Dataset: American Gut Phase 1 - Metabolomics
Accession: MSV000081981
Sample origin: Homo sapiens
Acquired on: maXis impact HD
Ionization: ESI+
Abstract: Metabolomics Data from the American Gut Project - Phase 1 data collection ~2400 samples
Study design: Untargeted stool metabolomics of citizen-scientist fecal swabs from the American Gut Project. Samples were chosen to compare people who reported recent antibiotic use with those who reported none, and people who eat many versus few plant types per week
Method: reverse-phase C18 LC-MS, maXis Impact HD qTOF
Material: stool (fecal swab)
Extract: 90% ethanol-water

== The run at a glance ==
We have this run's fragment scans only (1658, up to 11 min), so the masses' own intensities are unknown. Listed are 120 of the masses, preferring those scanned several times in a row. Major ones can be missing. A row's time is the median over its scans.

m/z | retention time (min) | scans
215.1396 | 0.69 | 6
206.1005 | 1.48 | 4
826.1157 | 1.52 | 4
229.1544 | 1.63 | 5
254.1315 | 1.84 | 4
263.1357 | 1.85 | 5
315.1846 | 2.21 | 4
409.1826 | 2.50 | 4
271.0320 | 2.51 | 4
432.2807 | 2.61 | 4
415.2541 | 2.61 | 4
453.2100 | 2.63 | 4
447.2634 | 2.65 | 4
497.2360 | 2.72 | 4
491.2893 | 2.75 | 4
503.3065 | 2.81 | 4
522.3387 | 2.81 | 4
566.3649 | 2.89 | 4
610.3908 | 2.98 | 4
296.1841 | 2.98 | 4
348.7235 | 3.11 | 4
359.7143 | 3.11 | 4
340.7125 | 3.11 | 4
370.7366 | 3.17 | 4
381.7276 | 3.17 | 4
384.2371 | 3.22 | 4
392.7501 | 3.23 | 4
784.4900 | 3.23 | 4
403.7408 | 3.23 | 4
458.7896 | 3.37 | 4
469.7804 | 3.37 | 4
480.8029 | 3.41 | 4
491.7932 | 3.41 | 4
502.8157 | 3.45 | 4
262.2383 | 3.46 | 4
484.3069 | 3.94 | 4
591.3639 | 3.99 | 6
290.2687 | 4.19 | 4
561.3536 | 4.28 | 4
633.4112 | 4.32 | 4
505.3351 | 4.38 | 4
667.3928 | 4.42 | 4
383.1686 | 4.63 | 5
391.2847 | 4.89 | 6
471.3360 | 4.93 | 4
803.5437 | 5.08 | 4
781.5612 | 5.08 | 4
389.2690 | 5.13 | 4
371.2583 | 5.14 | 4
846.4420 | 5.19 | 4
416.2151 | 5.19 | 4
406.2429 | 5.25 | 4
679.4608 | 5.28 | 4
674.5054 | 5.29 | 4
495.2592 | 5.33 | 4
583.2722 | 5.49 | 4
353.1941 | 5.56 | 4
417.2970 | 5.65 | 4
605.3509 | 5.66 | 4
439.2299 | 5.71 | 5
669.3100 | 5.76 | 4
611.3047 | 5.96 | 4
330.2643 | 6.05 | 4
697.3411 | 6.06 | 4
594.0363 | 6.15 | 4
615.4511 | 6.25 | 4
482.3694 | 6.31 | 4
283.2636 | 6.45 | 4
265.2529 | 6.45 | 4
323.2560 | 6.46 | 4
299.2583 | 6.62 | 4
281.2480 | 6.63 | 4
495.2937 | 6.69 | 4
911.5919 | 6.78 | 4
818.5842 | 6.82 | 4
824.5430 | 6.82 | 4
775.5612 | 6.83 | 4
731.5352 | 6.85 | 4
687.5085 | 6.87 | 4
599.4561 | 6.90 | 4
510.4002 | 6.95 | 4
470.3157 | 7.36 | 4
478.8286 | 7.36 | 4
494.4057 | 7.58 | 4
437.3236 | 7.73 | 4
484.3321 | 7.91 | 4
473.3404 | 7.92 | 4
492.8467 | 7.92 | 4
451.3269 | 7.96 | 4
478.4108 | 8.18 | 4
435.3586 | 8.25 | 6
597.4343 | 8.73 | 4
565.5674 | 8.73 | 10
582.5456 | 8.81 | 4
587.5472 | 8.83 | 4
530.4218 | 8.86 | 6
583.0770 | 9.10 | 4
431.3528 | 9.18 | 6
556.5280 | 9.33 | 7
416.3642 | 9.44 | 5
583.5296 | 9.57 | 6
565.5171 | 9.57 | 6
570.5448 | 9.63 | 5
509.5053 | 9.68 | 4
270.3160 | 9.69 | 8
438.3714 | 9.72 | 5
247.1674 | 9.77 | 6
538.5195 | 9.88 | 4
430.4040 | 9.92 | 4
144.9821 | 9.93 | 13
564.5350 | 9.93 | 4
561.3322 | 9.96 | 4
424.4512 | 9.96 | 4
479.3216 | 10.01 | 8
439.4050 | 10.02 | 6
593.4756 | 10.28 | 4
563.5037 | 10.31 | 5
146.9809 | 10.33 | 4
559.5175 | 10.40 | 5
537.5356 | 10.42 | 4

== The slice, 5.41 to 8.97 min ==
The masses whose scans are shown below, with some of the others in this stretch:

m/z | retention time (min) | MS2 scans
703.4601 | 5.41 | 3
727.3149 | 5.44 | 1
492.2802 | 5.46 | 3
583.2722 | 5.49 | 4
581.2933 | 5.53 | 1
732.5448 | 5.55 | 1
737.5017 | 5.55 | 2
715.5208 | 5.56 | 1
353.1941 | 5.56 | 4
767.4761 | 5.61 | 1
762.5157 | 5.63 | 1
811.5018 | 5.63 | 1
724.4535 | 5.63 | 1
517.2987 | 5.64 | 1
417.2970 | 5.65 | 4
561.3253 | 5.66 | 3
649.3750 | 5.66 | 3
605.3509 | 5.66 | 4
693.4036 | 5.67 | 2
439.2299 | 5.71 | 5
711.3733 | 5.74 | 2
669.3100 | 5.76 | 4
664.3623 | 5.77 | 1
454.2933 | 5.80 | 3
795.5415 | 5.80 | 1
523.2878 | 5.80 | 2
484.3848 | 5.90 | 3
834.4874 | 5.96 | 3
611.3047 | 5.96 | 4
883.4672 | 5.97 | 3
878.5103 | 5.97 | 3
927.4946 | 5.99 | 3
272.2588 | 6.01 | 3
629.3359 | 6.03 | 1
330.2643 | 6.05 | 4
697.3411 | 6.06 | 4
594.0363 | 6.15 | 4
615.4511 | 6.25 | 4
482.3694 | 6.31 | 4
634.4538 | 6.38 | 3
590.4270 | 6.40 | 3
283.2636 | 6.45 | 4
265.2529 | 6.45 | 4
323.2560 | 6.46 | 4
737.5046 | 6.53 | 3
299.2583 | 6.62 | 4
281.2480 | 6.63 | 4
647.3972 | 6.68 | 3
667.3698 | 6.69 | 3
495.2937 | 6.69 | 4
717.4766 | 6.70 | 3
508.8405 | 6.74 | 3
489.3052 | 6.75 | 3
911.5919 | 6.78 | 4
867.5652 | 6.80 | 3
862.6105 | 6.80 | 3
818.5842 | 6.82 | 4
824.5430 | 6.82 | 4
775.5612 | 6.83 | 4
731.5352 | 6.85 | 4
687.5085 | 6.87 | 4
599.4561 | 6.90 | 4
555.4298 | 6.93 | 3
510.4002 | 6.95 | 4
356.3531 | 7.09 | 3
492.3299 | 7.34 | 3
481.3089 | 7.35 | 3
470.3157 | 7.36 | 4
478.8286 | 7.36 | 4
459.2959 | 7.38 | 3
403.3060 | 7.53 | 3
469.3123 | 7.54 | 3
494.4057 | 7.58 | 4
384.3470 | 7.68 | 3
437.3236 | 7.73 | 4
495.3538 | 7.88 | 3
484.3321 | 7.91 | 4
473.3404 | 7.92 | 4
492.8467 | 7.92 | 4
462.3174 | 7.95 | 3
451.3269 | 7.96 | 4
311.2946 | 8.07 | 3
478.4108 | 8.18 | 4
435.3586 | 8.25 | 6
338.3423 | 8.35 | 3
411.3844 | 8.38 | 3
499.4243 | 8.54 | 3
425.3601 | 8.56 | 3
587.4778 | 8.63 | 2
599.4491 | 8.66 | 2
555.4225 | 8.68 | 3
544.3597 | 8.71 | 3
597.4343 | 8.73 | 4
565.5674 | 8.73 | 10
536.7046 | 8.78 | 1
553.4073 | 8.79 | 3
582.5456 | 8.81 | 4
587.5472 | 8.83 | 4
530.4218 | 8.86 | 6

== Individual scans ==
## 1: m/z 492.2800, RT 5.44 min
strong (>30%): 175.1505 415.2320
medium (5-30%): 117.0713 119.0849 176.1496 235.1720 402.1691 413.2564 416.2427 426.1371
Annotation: Composition C23H42NO10+; not identified further. This scan alone may not settle the call. Some main peaks are unassigned, so the spectrum may be mixed.

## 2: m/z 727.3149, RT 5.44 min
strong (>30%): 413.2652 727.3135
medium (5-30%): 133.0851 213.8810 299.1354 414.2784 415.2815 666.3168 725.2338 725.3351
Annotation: Ion formula probably C33H52NaO16+. This scan alone may not settle the call.
Assigned peaks:
133.0851 C6H13O3+
413.2652 C24H38NaO4+
666.3168 C32H51NaO13+•
727.3135 C33H52NaO16+ (precursor)

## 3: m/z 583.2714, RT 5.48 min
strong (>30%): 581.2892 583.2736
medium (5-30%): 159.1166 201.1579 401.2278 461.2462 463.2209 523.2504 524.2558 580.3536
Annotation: Ion formula probably C27H44NaO12+. This scan alone may not settle the call.

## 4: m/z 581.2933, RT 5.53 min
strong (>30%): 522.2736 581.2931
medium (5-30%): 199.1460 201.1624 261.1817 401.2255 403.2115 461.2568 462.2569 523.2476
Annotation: Ion formula probably C28H46NaO11+. This scan alone may not settle the call.

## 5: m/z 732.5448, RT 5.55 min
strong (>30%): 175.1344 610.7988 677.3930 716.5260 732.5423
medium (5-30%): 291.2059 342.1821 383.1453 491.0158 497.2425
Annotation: Ion formula probably C36H78NO13+. This scan alone may not settle the call.

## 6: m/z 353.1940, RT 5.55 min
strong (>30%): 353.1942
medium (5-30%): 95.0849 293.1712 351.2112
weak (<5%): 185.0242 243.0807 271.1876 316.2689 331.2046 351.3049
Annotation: Ion formula probably C17H30NaO6+.
Assigned peaks:
95.0849 C7H11+
271.1876 C13H28NaO4+ loss of C4H2O2
293.1712 C15H26NaO4+ loss of C2H4O2
353.1942 C17H30NaO6+ (precursor)

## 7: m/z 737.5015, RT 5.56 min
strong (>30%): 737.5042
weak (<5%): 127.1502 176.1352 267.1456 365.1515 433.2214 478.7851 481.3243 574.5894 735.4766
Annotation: Composition C36H74NaO13+; not identified further. This ion alone may not settle the call.

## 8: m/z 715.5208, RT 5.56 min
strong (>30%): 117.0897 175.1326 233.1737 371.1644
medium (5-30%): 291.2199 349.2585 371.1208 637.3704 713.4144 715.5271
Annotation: Composition C36H75O13+; not identified further.

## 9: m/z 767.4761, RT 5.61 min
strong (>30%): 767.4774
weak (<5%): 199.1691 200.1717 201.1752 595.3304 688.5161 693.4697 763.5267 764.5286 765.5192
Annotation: Tentatively CCCCCCCCCC(=O)OCCOCCOCCOCCOCCOCCOCCOCCOCCOCCOCCOCCOCCO (C36H72O15, [M+Na]+).

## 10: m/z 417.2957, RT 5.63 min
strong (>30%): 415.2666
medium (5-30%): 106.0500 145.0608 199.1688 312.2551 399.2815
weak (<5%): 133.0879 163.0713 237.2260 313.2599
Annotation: Ion formula probably C21H41N2O6+. This scan alone may not settle the call. Some main peaks are unassigned, so the spectrum may be mixed.

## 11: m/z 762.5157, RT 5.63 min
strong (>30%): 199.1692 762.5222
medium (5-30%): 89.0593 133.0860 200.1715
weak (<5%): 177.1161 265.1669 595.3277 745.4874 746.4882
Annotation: Appears at about the same time as scan 9, and together they fit one molecule, C36H72O15, as [M+Na]+ there and [M+NH4]+ here. Likely CCCCCCCCCC(=O)OCCOCCOCCOCCOCCOCCOCCOCCOCCOCCOCCOCCOCCO (C36H72O15, [M+NH4]+). Class: Fatty Acyls.
Assigned peaks:
89.0593 C4H9O2+ (*CCOCCO)
133.0860 C6H13O3+ (*CCOCCOCCO)
199.1692 C12H23O2+ (*CCOC(=O)CCCCCCCCC)
762.5222 C36H76NO15+ (precursor)
Candidates for C36H72O15 [M+NH4]+, with the chance of each:
73% CCCCCCCCCC(=O)OCCOCCOCCOCCOCCOCCOCCOCCOCCOCCOCCOCCOCCO
27% something else

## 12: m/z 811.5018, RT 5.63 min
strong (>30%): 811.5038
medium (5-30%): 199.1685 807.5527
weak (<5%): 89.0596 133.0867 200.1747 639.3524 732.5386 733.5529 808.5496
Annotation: Tentatively CCCCCCCCCC(=O)OCCOCCOCCOCCOCCOCCOCCOCCOCCOCCOCCOCCOCCOCCO (C38H76O16, [M+Na]+).

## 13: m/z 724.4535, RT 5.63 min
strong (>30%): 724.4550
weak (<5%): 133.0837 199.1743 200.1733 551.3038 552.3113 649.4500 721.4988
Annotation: Ion formula probably C34H68NaO14+. The selected precursor is its M+1 isotope peak.

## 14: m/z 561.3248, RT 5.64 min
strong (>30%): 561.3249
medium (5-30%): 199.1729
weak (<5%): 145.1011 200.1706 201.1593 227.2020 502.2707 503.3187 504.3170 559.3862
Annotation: Composition C26H50NaO11+; not identified further. This scan alone may not settle the call.

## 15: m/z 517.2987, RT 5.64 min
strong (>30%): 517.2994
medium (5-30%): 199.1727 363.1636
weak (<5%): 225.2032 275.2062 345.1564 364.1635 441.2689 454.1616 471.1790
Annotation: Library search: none. Formula: undetermined.

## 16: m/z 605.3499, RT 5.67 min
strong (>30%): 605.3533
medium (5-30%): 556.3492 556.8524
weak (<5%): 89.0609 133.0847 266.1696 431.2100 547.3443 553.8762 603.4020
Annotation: Composition C28H54NaO12+; not identified further. This scan alone may not settle the call.

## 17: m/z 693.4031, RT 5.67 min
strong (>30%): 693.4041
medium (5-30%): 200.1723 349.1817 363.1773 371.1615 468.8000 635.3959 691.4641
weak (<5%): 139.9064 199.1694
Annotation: Ion formula probably C32H62NaO14+. This ion alone may not settle the call.

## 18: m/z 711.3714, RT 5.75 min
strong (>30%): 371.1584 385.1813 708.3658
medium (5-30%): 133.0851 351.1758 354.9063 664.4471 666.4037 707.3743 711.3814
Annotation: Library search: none. Formula: undetermined.

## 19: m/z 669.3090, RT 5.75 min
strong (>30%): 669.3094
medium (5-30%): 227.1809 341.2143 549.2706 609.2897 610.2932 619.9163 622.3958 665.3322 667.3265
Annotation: Ion formula probably C31H50NaO14+.

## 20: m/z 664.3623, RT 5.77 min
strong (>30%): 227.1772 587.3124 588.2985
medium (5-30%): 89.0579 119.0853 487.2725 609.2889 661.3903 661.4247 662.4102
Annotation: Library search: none. Formula: undetermined. Low-mass fragments fit 119.0853 C9H11+.

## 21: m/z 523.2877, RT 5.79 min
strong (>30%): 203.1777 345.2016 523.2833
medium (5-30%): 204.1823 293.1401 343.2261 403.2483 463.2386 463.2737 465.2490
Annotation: Ion formula probably C26H44NaO9+. This scan alone may not settle the call.

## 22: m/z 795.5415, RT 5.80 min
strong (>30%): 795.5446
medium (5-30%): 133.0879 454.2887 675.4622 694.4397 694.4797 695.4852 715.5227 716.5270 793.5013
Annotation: Ion formula probably C39H80NaO14+. This ion alone may not settle the call.

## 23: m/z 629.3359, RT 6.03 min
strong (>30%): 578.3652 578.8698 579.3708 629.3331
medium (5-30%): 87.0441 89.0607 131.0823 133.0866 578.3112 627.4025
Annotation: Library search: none. Formula: undetermined. Low-mass fragments fit 133.0866 C6H13O3+, 87.0441 C4H7O2+. Possible markers: 133.0866 (polyethylene glycol unit).

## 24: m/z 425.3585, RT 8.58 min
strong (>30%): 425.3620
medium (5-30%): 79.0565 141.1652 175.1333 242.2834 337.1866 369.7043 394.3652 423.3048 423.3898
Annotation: Ion formula probably C24H50NaO4+. This ion alone may not settle the call.

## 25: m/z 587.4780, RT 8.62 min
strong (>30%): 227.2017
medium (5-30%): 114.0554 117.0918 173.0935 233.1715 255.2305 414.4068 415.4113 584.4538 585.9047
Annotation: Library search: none. Formula: undetermined. Low-mass fragments fit 117.0918 C6H13O2+, 114.0554 C5H8NO2+.

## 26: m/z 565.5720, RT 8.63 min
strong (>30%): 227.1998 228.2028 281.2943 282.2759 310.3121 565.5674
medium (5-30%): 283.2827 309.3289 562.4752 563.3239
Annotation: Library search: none. Formula: undetermined.

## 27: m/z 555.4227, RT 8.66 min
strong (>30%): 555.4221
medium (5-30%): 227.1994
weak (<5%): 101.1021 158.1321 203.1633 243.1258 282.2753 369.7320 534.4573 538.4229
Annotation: Ion formula probably C30H60NaO7+. This scan alone may not settle the call.

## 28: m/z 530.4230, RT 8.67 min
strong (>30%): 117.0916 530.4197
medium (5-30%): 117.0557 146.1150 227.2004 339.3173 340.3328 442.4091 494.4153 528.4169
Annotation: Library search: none. Formula: undetermined. Low-mass fragments fit 117.0916 C6H13O2+.

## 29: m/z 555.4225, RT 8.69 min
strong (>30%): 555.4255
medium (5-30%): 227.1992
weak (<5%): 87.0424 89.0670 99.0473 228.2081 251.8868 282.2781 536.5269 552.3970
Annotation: Composition C30H60NaO7+; not identified further. This scan alone may not settle the call.

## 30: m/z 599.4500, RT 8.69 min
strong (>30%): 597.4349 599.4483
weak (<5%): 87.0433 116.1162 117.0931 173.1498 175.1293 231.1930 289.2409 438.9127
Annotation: Ion formula probably C32H64NaO8+. This ion alone may not settle the call.

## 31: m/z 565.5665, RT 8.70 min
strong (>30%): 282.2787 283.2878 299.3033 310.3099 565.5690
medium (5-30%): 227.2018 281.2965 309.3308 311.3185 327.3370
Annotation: Likely formula C36H72N2O2 ([M+H]+, ion C36H73N2O2+).
Assigned peaks:
282.2787 C18H36NO+
299.3033 C18H39N2O+
310.3099 C20H40NO+
327.3370 C20H43N2O+
565.5690 C36H73N2O2+ (precursor)
Candidates for C36H72N2O2 [M+H]+, with the chance of each:
35% N-[2-(hexadecanoylamino)ethyl]octadecanamide, CCCCCCCCCCCCCCCCCC(=O)NCCNC(=O)CCCCCCCCCCCCCCC
16% N-[4-(hexadecanoylamino)butyl]hexadecanamide, CCCCCCCCCCCCCCCC(=O)NCCCCNC(=O)CCCCCCCCCCCCCCC
49% something else

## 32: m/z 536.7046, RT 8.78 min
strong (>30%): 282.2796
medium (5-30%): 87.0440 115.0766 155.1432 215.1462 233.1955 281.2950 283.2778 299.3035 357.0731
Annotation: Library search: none. Formula: undetermined. Low-mass fragments fit 155.1432 C10H19O+, 87.0440 C4H7O2+.

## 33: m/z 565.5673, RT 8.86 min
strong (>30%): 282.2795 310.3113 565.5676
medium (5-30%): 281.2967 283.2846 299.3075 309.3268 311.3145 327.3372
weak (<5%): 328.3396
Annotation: [M+H]+ of C36H72N2O2; probably N-[2-(hexadecanoylamino)ethyl]octadecanamide, CCCCCCCCCCCCCCCCCC(=O)NCCNC(=O)CCCCCCCCCCCCCCC or a near isomer. Class: Fatty Acyls.
Assigned peaks:
282.2795 C18H36NO+
309.3268 C20H41N2+
310.3113 C20H40NO+
327.3372 C20H43N2O+
565.5676 C36H73N2O2+ (precursor)

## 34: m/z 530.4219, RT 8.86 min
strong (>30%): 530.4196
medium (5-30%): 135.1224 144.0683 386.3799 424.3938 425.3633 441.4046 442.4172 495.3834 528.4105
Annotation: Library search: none. Formula: undetermined. Mass differences fit H2O + NH3 to 495.3834.

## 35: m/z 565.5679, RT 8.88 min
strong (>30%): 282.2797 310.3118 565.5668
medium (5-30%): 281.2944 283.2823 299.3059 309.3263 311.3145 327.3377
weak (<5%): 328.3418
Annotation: [M+H]+ of C36H72N2O2; probably N-[2-(hexadecanoylamino)ethyl]octadecanamide, CCCCCCCCCCCCCCCCCC(=O)NCCNC(=O)CCCCCCCCCCCCCCC or a near isomer.
Assigned peaks:
281.2944 C18H37N2+
282.2797 C18H36NO+
299.3059 C18H39N2O+
309.3263 C20H41N2+
327.3377 C20H43N2O+
565.5668 C36H73N2O2+ (precursor)

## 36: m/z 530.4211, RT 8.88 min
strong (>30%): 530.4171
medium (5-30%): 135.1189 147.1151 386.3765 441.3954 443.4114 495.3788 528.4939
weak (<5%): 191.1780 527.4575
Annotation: Ion formula probably C33H56NO4+.

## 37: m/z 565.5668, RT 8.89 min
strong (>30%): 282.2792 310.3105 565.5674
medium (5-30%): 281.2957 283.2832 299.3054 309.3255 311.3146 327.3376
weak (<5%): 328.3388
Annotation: [M+H]+ of C36H72N2O2; probably N-[2-(hexadecanoylamino)ethyl]octadecanamide, CCCCCCCCCCCCCCCCCC(=O)NCCNC(=O)CCCCCCCCCCCCCCC or a near isomer. Class: Fatty Acyls.
Assigned peaks:
281.2957 C18H37N2+
282.2792 C18H36NO+
299.3054 C18H39N2O+
309.3255 C20H41N2+
310.3105 C20H40NO+
327.3376 C20H43N2O+
565.5674 C36H73N2O2+ (precursor)

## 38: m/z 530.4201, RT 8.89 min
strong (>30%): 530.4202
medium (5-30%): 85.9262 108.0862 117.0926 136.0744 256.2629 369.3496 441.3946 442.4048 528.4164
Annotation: Ion formula probably C33H56NO4+.

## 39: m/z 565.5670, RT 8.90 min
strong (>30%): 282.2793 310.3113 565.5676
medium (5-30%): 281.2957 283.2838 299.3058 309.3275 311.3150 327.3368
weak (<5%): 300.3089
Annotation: [M+H]+ of C36H72N2O2; probably N-[2-(hexadecanoylamino)ethyl]octadecanamide, CCCCCCCCCCCCCCCCCC(=O)NCCNC(=O)CCCCCCCCCCCCCCC or a near isomer. Class: Fatty Acyls.
Assigned peaks:
281.2957 C18H37N2+
282.2793 C18H36NO+
299.3058 C18H39N2O+
309.3275 C20H41N2+
310.3113 C20H40NO+
327.3368 C20H43N2O+
565.5676 C36H73N2O2+ (precursor)

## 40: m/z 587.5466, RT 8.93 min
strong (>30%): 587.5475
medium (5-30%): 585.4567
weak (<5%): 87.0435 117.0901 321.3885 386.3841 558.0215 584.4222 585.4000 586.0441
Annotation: Ion formula probably C36H72N2NaO2+. This ion alone may not settle the call.

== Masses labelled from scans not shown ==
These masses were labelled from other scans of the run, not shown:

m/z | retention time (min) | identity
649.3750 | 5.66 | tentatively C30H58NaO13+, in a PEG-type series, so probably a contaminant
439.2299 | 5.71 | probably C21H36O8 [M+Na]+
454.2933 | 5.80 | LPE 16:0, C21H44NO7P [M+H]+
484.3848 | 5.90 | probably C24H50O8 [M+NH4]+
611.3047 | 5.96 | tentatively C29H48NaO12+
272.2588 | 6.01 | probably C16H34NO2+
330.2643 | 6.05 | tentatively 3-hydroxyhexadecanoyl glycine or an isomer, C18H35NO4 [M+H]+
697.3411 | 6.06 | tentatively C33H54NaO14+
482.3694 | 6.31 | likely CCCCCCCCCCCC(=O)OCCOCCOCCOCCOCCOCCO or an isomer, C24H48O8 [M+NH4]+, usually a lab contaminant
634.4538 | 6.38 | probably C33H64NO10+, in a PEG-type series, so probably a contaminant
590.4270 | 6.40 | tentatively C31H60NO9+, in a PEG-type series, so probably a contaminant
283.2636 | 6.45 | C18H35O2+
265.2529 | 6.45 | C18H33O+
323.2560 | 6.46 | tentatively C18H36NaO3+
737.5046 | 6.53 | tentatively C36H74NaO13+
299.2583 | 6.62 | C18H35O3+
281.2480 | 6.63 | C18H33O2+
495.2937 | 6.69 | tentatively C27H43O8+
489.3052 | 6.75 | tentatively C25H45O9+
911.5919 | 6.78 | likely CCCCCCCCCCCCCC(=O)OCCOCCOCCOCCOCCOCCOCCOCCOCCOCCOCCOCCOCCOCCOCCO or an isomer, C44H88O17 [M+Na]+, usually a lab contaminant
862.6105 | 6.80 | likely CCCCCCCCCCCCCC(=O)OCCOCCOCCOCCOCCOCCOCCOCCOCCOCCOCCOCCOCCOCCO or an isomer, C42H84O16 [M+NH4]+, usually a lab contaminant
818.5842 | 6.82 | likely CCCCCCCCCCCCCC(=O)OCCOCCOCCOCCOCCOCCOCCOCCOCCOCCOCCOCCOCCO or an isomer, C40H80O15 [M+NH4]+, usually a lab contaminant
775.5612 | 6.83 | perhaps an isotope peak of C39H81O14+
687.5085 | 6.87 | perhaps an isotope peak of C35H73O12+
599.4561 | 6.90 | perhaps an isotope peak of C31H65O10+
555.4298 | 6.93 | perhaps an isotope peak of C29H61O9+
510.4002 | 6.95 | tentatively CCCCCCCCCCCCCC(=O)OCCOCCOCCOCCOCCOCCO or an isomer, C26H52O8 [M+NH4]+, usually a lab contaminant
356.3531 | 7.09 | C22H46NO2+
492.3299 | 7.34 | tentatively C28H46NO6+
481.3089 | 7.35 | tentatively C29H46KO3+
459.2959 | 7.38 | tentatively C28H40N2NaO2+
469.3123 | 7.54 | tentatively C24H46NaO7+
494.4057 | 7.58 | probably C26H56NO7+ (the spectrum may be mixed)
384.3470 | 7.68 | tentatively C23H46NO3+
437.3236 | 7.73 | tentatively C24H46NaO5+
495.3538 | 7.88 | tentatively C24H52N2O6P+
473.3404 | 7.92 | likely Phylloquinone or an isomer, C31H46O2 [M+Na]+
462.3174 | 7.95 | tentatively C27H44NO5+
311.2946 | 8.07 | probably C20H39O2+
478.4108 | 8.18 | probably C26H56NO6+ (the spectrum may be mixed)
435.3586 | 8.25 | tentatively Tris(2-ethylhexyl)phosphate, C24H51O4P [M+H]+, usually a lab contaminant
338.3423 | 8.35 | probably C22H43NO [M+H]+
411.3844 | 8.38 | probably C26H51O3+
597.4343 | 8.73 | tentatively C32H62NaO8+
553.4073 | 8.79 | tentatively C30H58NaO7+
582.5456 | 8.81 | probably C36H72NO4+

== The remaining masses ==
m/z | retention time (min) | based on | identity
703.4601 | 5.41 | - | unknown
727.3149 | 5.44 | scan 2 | tentatively C33H52NaO16+
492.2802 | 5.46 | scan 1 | probably C23H42NO10+ (the spectrum may be mixed)
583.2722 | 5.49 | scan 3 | tentatively C27H44NaO12+
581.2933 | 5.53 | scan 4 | tentatively C28H46NaO11+
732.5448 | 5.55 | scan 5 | tentatively C36H78NO13+
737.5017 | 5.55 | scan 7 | probably C36H74NaO13+
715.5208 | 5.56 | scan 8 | probably C36H75O13+
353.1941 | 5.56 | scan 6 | tentatively C17H30NaO6+
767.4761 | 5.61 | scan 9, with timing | probably [M+Na]+ of the molecule that gives 762.5157 (C36H72O15), usually a lab contaminant
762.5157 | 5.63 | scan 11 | likely CCCCCCCCCC(=O)OCCOCCOCCOCCOCCOCCOCCOCCOCCOCCOCCOCCOCCO, C36H72O15 [M+NH4]+, usually a lab contaminant
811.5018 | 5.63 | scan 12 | tentatively CCCCCCCCCC(=O)OCCOCCOCCOCCOCCOCCOCCOCCOCCOCCOCCOCCOCCOCCO, C38H76O16 [M+Na]+, usually a lab contaminant
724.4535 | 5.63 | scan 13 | perhaps an isotope peak of C34H68NaO14+
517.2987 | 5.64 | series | likely an ethoxylated polymer, one of a series with steps of C2H4O
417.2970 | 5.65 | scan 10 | tentatively C21H41N2O6+ (the spectrum may be mixed)
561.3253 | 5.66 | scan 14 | probably C26H50NaO11+, in a PEG-type series, so probably a contaminant
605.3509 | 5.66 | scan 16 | probably C28H54NaO12+, in a PEG-type series, so probably a contaminant
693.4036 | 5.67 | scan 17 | tentatively C32H62NaO14+, in a PEG-type series, so probably a contaminant
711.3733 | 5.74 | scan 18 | unknown
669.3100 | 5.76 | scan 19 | tentatively C31H50NaO14+
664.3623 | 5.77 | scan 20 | unknown
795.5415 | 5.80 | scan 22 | tentatively C39H80NaO14+
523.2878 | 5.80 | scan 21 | tentatively C26H44NaO9+
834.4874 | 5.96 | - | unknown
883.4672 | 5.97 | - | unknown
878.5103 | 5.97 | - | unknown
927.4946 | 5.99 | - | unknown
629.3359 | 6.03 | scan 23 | unknown
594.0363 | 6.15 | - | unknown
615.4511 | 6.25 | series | likely an ethoxylated polymer, one of a series with steps of C2H4O
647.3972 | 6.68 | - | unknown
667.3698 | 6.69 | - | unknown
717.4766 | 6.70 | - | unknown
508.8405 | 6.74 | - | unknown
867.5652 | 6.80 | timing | probably [M+Na]+ of the molecule that gives 862.6105 (C42H84O16), usually a lab contaminant
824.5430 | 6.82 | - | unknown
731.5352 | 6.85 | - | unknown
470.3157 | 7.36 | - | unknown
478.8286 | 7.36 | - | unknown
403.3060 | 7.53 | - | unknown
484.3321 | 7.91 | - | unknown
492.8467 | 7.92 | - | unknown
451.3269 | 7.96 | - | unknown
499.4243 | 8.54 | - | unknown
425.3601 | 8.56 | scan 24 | tentatively C24H50NaO4+
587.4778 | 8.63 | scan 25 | unknown
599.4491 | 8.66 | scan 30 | tentatively C32H64NaO8+
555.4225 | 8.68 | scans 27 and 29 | tentatively C30H60NaO7+
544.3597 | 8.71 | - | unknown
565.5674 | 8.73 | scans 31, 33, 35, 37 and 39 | likely N-[2-(hexadecanoylamino)ethyl]octadecanamide or an isomer, C36H72N2O2 [M+H]+, usually a lab contaminant
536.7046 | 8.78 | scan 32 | unknown
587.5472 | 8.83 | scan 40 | tentatively C36H72N2NaO2+
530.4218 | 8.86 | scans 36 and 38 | tentatively C33H56NO4+

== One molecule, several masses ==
- At 5.63 min, 2 masses probably come from one molecule, likely CCCCCCCCCC(=O)OCCOCCOCCOCCOCCOCCOCCOCCOCCOCCOCCOCCOCCO (C36H72O15), usually a lab contaminant: 762.5157 [M+NH4]+ and 767.4761 [M+Na]+.
- At 6.80 min, 2 masses probably come from one molecule, likely CCCCCCCCCCCCCC(=O)OCCOCCOCCOCCOCCOCCOCCOCCOCCOCCOCCOCCOCCOCCO or an isomer (C42H84O16), usually a lab contaminant: 862.6105 [M+NH4]+ and 867.5652 [M+Na]+.